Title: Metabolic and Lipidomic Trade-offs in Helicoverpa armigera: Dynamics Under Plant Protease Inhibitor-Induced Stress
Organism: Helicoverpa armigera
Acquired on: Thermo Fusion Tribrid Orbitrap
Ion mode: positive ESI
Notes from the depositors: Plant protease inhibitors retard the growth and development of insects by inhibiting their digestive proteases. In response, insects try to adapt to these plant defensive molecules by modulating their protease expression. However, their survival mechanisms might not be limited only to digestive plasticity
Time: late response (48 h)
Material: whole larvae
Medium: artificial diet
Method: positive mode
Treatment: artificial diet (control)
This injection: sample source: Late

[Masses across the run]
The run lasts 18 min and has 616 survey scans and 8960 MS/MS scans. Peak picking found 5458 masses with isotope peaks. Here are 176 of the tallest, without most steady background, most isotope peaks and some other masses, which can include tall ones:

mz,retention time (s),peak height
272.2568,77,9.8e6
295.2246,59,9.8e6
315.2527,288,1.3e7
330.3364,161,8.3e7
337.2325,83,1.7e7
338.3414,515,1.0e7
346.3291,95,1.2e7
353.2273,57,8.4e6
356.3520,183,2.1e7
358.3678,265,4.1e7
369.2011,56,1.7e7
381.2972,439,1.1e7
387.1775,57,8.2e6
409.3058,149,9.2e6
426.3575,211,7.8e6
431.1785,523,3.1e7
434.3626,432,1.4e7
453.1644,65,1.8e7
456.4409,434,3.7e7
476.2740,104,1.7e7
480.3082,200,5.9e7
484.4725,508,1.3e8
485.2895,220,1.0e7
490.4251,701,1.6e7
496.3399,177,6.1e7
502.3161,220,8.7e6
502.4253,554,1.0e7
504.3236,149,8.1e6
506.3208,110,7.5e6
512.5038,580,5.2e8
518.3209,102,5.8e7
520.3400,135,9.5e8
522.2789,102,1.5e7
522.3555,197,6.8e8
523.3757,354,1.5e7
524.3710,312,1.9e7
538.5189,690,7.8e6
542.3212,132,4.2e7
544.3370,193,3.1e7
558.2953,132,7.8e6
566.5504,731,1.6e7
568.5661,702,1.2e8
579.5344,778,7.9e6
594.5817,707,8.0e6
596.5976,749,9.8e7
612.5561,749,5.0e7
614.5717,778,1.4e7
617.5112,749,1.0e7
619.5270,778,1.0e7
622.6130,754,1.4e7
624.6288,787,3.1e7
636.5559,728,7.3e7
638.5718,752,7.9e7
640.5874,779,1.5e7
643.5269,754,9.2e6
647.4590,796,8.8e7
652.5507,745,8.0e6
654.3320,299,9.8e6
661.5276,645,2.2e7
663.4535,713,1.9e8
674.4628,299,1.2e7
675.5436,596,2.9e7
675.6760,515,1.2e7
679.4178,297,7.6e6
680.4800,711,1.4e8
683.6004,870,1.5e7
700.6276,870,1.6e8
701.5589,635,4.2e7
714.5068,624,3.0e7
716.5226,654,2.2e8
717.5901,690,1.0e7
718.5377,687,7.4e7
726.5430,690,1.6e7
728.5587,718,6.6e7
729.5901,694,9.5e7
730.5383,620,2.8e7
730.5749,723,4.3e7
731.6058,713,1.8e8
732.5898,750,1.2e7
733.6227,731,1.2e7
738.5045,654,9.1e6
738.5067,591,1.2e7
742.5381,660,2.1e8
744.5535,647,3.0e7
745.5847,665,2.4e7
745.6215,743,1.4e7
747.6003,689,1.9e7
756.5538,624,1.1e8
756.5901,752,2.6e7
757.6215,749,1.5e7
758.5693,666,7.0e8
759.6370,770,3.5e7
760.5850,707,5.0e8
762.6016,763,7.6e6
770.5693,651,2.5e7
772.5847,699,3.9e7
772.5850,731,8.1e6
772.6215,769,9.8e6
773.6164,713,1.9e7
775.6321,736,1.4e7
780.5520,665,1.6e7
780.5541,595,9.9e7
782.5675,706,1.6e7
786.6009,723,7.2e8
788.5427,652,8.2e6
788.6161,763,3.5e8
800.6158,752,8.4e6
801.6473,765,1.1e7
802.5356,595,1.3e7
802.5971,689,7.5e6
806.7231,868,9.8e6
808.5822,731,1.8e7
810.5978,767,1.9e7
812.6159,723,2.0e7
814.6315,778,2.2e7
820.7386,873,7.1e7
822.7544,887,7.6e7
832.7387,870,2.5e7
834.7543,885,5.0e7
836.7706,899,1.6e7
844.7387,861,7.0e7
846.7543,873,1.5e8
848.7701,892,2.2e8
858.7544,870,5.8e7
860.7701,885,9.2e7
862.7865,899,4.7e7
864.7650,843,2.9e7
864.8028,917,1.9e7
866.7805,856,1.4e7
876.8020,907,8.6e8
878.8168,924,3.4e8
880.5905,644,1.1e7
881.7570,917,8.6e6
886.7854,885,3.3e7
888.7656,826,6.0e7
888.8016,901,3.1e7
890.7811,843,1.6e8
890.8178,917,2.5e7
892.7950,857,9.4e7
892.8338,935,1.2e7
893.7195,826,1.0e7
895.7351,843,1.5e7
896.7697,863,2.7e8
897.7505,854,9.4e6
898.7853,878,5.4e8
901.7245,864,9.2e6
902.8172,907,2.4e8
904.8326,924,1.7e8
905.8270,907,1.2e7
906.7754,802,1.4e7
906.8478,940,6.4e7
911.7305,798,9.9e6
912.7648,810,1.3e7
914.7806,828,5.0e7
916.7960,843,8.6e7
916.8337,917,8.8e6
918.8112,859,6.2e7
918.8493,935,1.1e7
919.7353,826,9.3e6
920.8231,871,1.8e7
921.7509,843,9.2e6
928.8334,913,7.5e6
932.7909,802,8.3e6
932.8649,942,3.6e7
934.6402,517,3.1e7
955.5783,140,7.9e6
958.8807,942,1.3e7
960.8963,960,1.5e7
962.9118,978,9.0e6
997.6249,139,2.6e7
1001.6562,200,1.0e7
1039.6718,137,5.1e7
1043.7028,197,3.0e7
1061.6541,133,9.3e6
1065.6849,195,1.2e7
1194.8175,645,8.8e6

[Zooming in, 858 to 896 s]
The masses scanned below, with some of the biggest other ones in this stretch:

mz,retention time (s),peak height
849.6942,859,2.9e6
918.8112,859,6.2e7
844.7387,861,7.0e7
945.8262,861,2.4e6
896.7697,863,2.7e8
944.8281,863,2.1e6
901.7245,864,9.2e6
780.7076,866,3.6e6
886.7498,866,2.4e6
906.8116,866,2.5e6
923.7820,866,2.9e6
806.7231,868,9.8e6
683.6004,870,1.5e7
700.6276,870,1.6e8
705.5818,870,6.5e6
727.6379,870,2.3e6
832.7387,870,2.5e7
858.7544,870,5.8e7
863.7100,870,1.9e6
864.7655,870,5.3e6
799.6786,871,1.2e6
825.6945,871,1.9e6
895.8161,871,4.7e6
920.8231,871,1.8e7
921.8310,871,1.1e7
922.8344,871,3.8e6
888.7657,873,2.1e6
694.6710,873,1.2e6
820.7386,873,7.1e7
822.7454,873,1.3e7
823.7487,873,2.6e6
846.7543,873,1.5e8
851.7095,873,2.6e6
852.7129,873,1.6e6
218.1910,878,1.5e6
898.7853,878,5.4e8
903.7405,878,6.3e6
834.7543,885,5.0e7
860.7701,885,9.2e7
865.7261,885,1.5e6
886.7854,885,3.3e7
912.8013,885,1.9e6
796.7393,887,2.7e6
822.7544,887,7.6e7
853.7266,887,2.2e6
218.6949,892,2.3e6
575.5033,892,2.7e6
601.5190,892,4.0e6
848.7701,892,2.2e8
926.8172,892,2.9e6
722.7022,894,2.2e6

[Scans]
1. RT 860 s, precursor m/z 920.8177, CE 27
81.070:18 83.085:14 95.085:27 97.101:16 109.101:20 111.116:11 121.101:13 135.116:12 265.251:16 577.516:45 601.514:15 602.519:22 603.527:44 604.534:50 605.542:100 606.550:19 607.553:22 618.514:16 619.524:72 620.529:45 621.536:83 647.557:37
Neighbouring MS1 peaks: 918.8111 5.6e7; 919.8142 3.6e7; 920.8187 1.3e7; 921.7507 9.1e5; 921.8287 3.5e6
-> Ion formula C57H108NO7+; adduct and structure open. The selected precursor is its M+2 isotope peak.

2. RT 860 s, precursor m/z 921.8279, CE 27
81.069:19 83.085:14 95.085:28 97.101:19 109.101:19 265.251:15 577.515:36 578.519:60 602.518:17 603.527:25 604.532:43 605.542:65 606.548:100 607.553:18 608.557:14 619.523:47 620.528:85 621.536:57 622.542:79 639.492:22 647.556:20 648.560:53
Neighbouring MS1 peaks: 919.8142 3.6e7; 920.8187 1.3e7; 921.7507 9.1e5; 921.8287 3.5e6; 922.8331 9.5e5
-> Ion formula C57H110NO7+; adduct and structure open. The selected precursor is its M+1 isotope peak.

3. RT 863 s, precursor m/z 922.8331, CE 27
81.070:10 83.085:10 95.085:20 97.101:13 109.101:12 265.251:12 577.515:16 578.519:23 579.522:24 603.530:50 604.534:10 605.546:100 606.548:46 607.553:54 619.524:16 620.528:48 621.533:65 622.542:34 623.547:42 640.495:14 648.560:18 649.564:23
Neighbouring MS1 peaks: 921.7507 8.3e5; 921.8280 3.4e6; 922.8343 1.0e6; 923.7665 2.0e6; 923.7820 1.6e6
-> Ion formula C57H110NO7+; adduct and structure open. (p = 0.97) Likely class: Glycerolipids. The selected precursor is its M+2 isotope peak.

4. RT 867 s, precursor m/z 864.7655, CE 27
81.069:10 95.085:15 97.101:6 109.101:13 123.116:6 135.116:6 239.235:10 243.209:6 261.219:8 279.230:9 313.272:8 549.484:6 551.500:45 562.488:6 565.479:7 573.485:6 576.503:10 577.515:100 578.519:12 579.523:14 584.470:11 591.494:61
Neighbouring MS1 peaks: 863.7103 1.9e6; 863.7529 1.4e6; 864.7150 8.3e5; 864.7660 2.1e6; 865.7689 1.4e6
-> Ion formula probably C53H102NO7+.
Peak assignments:
  m/z 81.069 C6H9+
  m/z 95.085 C7H11+
  m/z 97.101 C7H13+
  m/z 109.101 C8H13+
  m/z 123.116 C9H15+
  m/z 135.116 C10H15+
  m/z 239.235 C16H31O+
  m/z 243.209 C18H27+
  m/z 261.219 C18H29O+
  m/z 279.230 C18H31O2+
  m/z 313.272 C19H37O3+
  m/z 549.484 C35H65O4+
  m/z 551.500 C35H67O4+
  m/z 565.479 C35H65O5+
  m/z 577.515 C37H69O4+
  m/z 591.494 C37H67O5+

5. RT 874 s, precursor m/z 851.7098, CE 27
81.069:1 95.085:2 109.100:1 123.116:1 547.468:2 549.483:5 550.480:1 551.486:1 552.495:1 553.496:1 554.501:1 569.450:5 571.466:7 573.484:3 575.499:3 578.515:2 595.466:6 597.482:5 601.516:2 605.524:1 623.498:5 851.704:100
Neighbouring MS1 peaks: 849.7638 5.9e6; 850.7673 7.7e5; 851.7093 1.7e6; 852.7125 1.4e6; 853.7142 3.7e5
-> C53H96NaO6+; most likely C53H96O6 as [M+Na]+. No structure assigned. (p = 0.92).
Peak assignments:
  m/z 81.069 C6H9+
  m/z 95.085 C7H11+
  m/z 109.100 C8H13+
  m/z 123.116 C9H15+
  m/z 553.496 C38H65O2+
  m/z 569.450 C35H62NaO4+
  m/z 571.466 C35H64NaO4+
  m/z 595.466 C37H64NaO4+
  m/z 605.524 C40H70NaO2+
  m/z 623.498 C39H68NaO4+
  m/z 851.704 C53H96NaO6+ precursor

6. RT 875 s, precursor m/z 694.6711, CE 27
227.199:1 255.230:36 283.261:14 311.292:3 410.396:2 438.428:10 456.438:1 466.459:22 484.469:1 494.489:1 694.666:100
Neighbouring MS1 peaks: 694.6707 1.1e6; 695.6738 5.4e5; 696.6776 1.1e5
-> Ion formula probably C44H88NO4+. (p = 0.68). Likely class: Fatty Acyls.
Peak assignments:
  m/z 255.230 C16H31O2+
  m/z 283.261 C18H35O2+
  m/z 311.292 C20H39O2+
  m/z 410.396 C26H52NO2+
  m/z 438.428 C28H56NO2+
  m/z 466.459 C30H60NO2+
  m/z 694.666 C44H88NO4+ precursor

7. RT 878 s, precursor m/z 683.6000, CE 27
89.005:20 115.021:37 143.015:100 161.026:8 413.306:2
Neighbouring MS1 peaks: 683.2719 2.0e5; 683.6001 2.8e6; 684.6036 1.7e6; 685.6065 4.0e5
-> C42H83O4S+; most likely C42H82O4S as [M+H]+. No structure assigned. (p = 0.76).
Ranked candidates for C42H82O4S [M+H]+:
  octadecyl 3-(3-octadecoxy-3-oxopropyl)sulfanylpropanoate, CCCCCCCCCCCCCCCCCCOC(=O)CCSCCC(=O)OCCCCCCCCCCCCCCCCCC 0.45
  CC(C)CCCCCCCCCCCCCCCOC(=O)CCSCCC(=O)OCCCCCCCCCCCCCCCC(C)C 0.04
  other 0.51
Peak assignments:
  m/z 89.005 C3H5OS+
  m/z 115.021 C5H7OS+
  m/z 143.015 C6H7O2S+
  m/z 161.026 C6H9O3S+

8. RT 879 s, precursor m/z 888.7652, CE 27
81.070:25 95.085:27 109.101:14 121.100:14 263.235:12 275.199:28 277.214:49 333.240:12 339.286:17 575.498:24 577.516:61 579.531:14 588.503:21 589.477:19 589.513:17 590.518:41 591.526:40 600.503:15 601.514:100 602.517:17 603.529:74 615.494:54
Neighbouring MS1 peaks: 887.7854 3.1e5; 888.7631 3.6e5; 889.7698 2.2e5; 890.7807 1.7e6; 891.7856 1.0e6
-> C55H102NO7+; most likely C55H98O7 as [M+NH4]+. No structure assigned. (p = 0.81).
Peak assignments:
  m/z 81.070 C6H9+
  m/z 95.085 C7H11+
  m/z 109.101 C8H13+
  m/z 121.100 C9H13+
  m/z 263.235 C18H31O+
  m/z 275.199 C18H27O2+
  m/z 277.214 C18H29O2+
  m/z 333.240 C21H33O3+
  m/z 339.286 C21H39O3+
  m/z 575.498 C37H67O4+
  m/z 577.516 C37H69O4+
  m/z 579.531 C37H71O4+
  m/z 589.477 C37H65O5+
  m/z 589.513 C38H69O4+
  m/z 601.514 C39H69O4+
  m/z 603.529 C39H71O4+
  m/z 615.494 C39H67O5+

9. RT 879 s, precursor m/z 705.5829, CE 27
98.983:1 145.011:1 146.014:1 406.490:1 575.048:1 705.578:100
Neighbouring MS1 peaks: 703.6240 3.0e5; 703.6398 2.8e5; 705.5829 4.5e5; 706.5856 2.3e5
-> Comes out with scan 7, and the two masses fit one molecule, C42H82O4S, as [M+H]+ there and [M+Na]+ here. The ion is then C42H82NaO4S+.

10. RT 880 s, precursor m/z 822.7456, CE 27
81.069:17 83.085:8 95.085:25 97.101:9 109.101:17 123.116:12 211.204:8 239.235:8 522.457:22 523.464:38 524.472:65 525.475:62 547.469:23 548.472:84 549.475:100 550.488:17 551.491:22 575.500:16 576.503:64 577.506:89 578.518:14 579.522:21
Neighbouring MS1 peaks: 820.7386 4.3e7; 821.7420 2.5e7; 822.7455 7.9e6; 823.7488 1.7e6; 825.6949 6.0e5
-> Ion formula C51H98NO6+; adduct and structure open. The selected precursor is its M+2 isotope peak.

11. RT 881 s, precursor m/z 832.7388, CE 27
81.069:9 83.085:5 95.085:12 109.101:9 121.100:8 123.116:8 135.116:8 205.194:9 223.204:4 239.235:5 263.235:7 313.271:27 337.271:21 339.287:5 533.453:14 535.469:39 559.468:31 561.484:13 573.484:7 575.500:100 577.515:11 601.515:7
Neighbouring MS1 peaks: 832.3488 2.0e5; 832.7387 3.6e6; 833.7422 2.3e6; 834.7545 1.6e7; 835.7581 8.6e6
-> Level 3: TG 49:3 | C52H94O6 | [M+NH4]+.
Peak assignments:
  m/z 81.069 C6H9+
  m/z 83.085 C6H11+
  m/z 95.085 C7H11+
  m/z 109.101 C8H13+
  m/z 121.100 C9H13+
  m/z 123.116 C9H15+
  m/z 135.116 C10H15+
  m/z 205.194 C15H25+
  m/z 223.204 C15H27O+
  m/z 239.235 C16H31O+
  m/z 263.235 C18H31O+
  m/z 313.271 C19H37O3+
  m/z 337.271 C21H37O3+
  m/z 339.287 C21H39O3+
  m/z 533.453 C34H61O4+
  m/z 535.469 C34H63O4+
  m/z 559.468 C36H63O4+
  m/z 561.484 C36H65O4+
  m/z 573.484 C37H65O4+
  m/z 575.500 C37H67O4+
  m/z 577.515 C37H69O4+
  m/z 601.515 C39H69O4+

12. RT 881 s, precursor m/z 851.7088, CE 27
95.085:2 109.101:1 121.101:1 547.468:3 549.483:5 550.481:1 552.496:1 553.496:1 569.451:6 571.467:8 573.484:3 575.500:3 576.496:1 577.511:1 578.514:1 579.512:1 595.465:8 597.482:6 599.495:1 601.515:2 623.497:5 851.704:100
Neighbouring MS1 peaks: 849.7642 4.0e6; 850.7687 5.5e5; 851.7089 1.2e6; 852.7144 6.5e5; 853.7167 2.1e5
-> Ion formula probably C53H96NaO6+.
Peak assignments:
  m/z 95.085 C7H11+
  m/z 109.101 C8H13+
  m/z 121.101 C9H13+
  m/z 553.496 C38H65O2+
  m/z 577.511 C35H70NaO4+
  m/z 579.512 C40H67O2+
  m/z 595.465 C37H64NaO4+
  m/z 599.495 C37H68NaO4+
  m/z 623.497 C39H68NaO4+
  m/z 851.704 C53H96NaO6+ precursor

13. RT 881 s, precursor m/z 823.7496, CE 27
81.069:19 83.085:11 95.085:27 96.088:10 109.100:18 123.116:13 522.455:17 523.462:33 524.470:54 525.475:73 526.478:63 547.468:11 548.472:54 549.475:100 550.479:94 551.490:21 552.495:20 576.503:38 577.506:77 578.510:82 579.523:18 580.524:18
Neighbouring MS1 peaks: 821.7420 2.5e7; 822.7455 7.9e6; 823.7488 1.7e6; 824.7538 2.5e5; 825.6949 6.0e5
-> Ion formula probably C50H99N2O6+. (p = 0.58).
Peak assignments:
  m/z 81.069 C6H9+
  m/z 83.085 C6H11+
  m/z 95.085 C7H11+
  m/z 109.100 C8H13+
  m/z 123.116 C9H15+
  m/z 526.478 C32H64NO4+
  m/z 550.479 C34H64NO4+
  m/z 552.495 C34H66NO4+
  m/z 577.506 C36H67NO4+•
  m/z 578.510 C36H68NO4+
  m/z 580.524 C36H70NO4+

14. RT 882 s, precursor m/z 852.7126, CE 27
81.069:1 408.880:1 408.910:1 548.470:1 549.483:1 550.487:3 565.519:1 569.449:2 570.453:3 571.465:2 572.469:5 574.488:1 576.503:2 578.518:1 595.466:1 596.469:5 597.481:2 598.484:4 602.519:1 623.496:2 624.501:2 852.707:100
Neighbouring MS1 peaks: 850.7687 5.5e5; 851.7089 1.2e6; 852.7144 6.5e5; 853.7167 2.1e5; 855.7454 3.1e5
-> Ion formula probably C53H96NaO6+. The selected precursor is its M+1 isotope peak.

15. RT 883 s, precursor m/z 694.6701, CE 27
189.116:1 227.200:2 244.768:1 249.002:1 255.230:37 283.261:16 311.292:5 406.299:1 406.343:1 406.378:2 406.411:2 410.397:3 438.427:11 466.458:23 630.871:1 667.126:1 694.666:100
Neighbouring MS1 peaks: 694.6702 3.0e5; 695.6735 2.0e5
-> Ion formula probably C44H88NO4+. (p = 0.68).
Peak assignments:
  m/z 227.200 C14H27O2+
  m/z 255.230 C16H31O2+
  m/z 283.261 C18H35O2+
  m/z 311.292 C20H39O2+
  m/z 410.397 C26H52NO2+
  m/z 438.427 C28H56NO2+
  m/z 466.458 C30H60NO2+
  m/z 694.666 C44H88NO4+ precursor

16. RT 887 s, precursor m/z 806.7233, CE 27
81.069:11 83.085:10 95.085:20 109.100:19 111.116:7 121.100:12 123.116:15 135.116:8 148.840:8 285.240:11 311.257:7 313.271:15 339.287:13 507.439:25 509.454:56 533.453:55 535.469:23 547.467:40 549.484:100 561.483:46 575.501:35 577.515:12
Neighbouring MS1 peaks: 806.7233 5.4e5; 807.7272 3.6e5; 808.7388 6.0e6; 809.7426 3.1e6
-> Lipid: TG 47:2 (C50H92O6, [M+NH4]+).
Peak assignments:
  m/z 81.069 C6H9+
  m/z 83.085 C6H11+
  m/z 95.085 C7H11+
  m/z 109.100 C8H13+
  m/z 111.116 C8H15+
  m/z 121.100 C9H13+
  m/z 123.116 C9H15+
  m/z 135.116 C10H15+
  m/z 285.240 C17H33O3+
  m/z 311.257 C19H35O3+
  m/z 313.271 C19H37O3+
  m/z 339.287 C21H39O3+
  m/z 507.439 C32H59O4+
  m/z 509.454 C32H61O4+
  m/z 533.453 C34H61O4+
  m/z 535.469 C34H63O4+
  m/z 547.467 C35H63O4+
  m/z 549.484 C35H65O4+
  m/z 561.483 C36H65O4+
  m/z 575.501 C37H67O4+
  m/z 577.515 C37H69O4+

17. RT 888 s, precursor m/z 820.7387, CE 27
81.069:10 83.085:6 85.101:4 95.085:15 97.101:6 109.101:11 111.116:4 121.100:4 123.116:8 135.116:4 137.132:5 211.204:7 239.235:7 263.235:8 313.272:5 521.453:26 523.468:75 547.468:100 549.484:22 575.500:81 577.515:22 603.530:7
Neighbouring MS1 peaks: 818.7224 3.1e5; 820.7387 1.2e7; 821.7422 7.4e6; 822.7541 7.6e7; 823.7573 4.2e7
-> Level 3: TG 48:2 | C51H94O6 | [M+NH4]+. Only the total of carbons and double bonds is known.
Peak assignments:
  m/z 81.069 C6H9+
  m/z 83.085 C6H11+
  m/z 95.085 C7H11+
  m/z 97.101 C7H13+
  m/z 109.101 C8H13+
  m/z 121.100 C9H13+
  m/z 123.116 C9H15+
  m/z 137.132 C10H17+
  m/z 211.204 C14H27O+
  m/z 239.235 C16H31O+
  m/z 263.235 C18H31O+
  m/z 313.272 C19H37O3+
  m/z 521.453 C33H61O4+
  m/z 523.468 C33H63O4+
  m/z 547.468 C35H63O4+
  m/z 549.484 C35H65O4+
  m/z 575.500 C37H67O4+
  m/z 577.515 C37H69O4+
  m/z 603.530 C39H71O4+

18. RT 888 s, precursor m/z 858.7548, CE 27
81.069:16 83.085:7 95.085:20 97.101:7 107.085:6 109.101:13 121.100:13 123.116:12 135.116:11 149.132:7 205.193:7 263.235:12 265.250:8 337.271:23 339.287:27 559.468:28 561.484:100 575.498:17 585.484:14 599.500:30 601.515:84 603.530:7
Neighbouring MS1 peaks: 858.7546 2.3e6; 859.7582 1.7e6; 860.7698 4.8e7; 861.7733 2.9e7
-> Level 3: TG 51:4 | C54H96O6 | [M+NH4]+.
Peak assignments:
  m/z 81.069 C6H9+
  m/z 83.085 C6H11+
  m/z 95.085 C7H11+
  m/z 97.101 C7H13+
  m/z 107.085 C8H11+
  m/z 109.101 C8H13+
  m/z 121.100 C9H13+
  m/z 123.116 C9H15+
  m/z 135.116 C10H15+
  m/z 149.132 C11H17+
  m/z 205.193 C15H25+
  m/z 263.235 C18H31O+
  m/z 265.250 C18H33O+
  m/z 337.271 C21H37O3+
  m/z 339.287 C21H39O3+
  m/z 559.468 C36H63O4+
  m/z 561.484 C36H65O4+
  m/z 575.498 C37H67O4+
  m/z 585.484 C38H65O4+
  m/z 599.500 C39H67O4+
  m/z 601.515 C39H69O4+
  m/z 603.530 C39H71O4+

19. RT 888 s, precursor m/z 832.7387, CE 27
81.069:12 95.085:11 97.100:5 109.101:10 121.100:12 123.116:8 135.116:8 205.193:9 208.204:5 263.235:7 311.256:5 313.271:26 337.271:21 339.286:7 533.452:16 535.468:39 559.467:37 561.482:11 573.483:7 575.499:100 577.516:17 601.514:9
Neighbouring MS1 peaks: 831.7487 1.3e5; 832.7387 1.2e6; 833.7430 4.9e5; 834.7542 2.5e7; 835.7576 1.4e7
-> triacylglycerol; TG 49:3; C52H94O6; [M+NH4]+.
Peak assignments:
  m/z 81.069 C6H9+
  m/z 95.085 C7H11+
  m/z 97.100 C7H13+
  m/z 109.101 C8H13+
  m/z 121.100 C9H13+
  m/z 123.116 C9H15+
  m/z 135.116 C10H15+
  m/z 205.193 C15H25+
  m/z 208.204 C14H26N+
  m/z 263.235 C18H31O+
  m/z 311.256 C19H35O3+
  m/z 313.271 C19H37O3+
  m/z 337.271 C21H37O3+
  m/z 339.286 C21H39O3+
  m/z 533.452 C34H61O4+
  m/z 535.468 C34H63O4+
  m/z 559.467 C36H63O4+
  m/z 561.482 C36H65O4+
  m/z 573.483 C37H65O4+
  m/z 575.499 C37H67O4+
  m/z 577.516 C37H69O4+
  m/z 601.514 C39H69O4+

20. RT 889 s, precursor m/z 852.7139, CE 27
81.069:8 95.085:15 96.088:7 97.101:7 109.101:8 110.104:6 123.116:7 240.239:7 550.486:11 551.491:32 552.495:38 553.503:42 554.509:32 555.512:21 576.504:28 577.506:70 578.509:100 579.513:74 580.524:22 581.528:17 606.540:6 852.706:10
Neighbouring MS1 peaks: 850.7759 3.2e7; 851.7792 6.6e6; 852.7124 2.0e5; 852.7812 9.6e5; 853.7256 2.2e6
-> Ion formula probably C53H96NaO6+. The selected precursor is its M+1 isotope peak. The spectrum may be mixed.

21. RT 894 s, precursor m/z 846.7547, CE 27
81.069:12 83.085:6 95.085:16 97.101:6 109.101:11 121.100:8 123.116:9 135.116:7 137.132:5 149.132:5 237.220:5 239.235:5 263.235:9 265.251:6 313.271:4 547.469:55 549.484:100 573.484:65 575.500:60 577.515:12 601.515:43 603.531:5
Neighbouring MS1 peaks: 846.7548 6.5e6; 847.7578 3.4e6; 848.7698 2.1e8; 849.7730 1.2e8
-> This mass peaks at the same time as that of scan 5, and together they fit one molecule, C53H96O6, as [M+Na]+ there and [M+NH4]+ here. Lipid: TG 50:3 (C53H96O6, [M+NH4]+).
Peak assignments:
  m/z 81.069 C6H9+
  m/z 83.085 C6H11+
  m/z 95.085 C7H11+
  m/z 97.101 C7H13+
  m/z 109.101 C8H13+
  m/z 121.100 C9H13+
  m/z 123.116 C9H15+
  m/z 135.116 C10H15+
  m/z 137.132 C10H17+
  m/z 149.132 C11H17+
  m/z 237.220 C16H29O+
  m/z 239.235 C16H31O+
  m/z 263.235 C18H31O+
  m/z 265.251 C18H33O+
  m/z 313.271 C19H37O3+
  m/z 547.469 C35H63O4+
  m/z 549.484 C35H65O4+
  m/z 573.484 C37H65O4+
  m/z 575.500 C37H67O4+
  m/z 577.515 C37H69O4+
  m/z 601.515 C39H69O4+
  m/z 603.531 C39H71O4+

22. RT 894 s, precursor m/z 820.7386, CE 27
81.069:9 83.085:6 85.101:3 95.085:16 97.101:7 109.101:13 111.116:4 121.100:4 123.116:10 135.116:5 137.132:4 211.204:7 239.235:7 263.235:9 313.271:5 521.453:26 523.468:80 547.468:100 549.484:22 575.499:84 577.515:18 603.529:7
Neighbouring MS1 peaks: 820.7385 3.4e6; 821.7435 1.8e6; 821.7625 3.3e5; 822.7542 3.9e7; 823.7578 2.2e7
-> Lipid: TG 48:2 (C51H94O6, [M+NH4]+).
Peak assignments:
  m/z 81.069 C6H9+
  m/z 83.085 C6H11+
  m/z 95.085 C7H11+
  m/z 97.101 C7H13+
  m/z 109.101 C8H13+
  m/z 111.116 C8H15+
  m/z 121.100 C9H13+
  m/z 123.116 C9H15+
  m/z 135.116 C10H15+
  m/z 211.204 C14H27O+
  m/z 239.235 C16H31O+
  m/z 263.235 C18H31O+
  m/z 313.271 C19H37O3+
  m/z 521.453 C33H61O4+
  m/z 523.468 C33H63O4+
  m/z 547.468 C35H63O4+
  m/z 549.484 C35H65O4+
  m/z 575.499 C37H67O4+
  m/z 577.515 C37H69O4+
  m/z 603.529 C39H71O4+

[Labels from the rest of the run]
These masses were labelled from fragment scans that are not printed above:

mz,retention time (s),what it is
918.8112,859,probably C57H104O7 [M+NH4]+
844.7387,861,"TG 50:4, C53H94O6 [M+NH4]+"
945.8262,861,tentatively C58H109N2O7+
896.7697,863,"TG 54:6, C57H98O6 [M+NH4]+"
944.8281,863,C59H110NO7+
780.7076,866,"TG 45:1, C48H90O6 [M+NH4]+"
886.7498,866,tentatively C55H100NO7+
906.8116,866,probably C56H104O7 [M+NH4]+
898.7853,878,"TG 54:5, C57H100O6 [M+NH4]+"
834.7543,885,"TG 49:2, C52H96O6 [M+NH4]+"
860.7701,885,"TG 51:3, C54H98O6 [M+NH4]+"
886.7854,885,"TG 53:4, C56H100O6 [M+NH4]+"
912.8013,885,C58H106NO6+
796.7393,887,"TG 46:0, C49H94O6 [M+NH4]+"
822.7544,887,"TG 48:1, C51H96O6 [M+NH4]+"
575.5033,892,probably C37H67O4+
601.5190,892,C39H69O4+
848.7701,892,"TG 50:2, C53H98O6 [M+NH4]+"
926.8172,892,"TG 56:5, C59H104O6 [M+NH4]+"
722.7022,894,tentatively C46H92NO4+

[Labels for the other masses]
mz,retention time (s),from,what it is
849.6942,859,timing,probably [M+Na]+ of the molecule that gives 844.7387 (TG 50:4)
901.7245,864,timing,probably [M+Na]+ of the molecule that gives 896.7697 (TG 54:6)
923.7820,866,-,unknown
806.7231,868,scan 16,"TG 47:2, C50H92O6 [M+NH4]+"
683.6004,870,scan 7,probably C42H82O4S [M+H]+
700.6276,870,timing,probably [M+NH4]+ of the molecule that gives 683.6004 (C42H82O4S)
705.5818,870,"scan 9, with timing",probably [M+Na]+ of the molecule that gives 683.6004 (C42H82O4S)
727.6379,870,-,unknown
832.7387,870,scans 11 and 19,"TG 49:3, C52H94O6 [M+NH4]+"
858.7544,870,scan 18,"TG 51:4, C54H96O6 [M+NH4]+"
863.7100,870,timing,probably [M+Na]+ of the molecule that gives 858.7544 (TG 51:4)
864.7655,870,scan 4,tentatively C53H102NO7+
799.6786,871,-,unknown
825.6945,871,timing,probably [M+Na]+ of the molecule that gives 820.7386 (TG 48:2)
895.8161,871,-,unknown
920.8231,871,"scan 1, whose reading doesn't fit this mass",unknown
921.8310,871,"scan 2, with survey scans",probably an isotope peak of 920.8231
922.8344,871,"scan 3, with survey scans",probably an isotope peak of 920.8231
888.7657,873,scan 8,probably C55H98O7 [M+NH4]+
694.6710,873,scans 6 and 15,tentatively C44H88NO4+
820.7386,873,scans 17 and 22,"TG 48:2, C51H94O6 [M+NH4]+"
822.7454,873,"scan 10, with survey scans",probably an isotope peak of 820.7386
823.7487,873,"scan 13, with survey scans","probably an isotope peak of 820.7386, and not the ion that its scan alone suggests"
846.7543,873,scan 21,"TG 50:3, C53H96O6 [M+NH4]+"
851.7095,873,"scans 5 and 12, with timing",probably [M+Na]+ of the molecule that gives 846.7543 (TG 50:3)
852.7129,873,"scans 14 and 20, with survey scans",probably an isotope peak of 851.7095
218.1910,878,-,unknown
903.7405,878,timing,probably [M+Na]+ of the molecule that gives 898.7853 (TG 54:5)
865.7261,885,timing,probably [M+Na]+ of the molecule that gives 860.7701 (TG 51:3)
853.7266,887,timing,probably [M+Na]+ of the molecule that gives 848.7701 (TG 50:2)
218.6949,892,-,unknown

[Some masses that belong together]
- At 861 s, 2 masses probably come from one molecule, TG 50:4 (C53H94O6): 844.7387 [M+NH4]+ and 849.6942 [M+Na]+.
- At 863 s, 2 masses probably come from one molecule, TG 54:6 (C57H98O6): 896.7697 [M+NH4]+ and 901.7245 [M+Na]+.
- At 870 s, 2 masses probably come from one molecule, TG 51:4 (C54H96O6): 858.7544 [M+NH4]+ and 863.7100 [M+Na]+.
- At 870 s, 3 masses probably come from one molecule, C42H82O4S: 683.6004 [M+H]+, 705.5818 [M+Na]+ and 700.6276 [M+NH4]+.
- At 873 s, 2 masses probably come from one molecule, TG 50:3 (C53H96O6): 846.7543 [M+NH4]+ and 851.7095 [M+Na]+.
- At 873 s, 2 masses probably come from one molecule, TG 48:2 (C51H94O6): 820.7386 [M+NH4]+ and 825.6945 [M+Na]+.
- At 878 s, 2 masses probably come from one molecule, TG 54:5 (C57H100O6): 898.7853 [M+NH4]+ and 903.7405 [M+Na]+.
- At 885 s, 2 masses probably come from one molecule, TG 51:3 (C54H98O6): 860.7701 [M+NH4]+ and 865.7261 [M+Na]+.
- At 892 s, 2 masses probably come from one molecule, TG 50:2 (C53H98O6): 848.7701 [M+NH4]+ and 853.7266 [M+Na]+.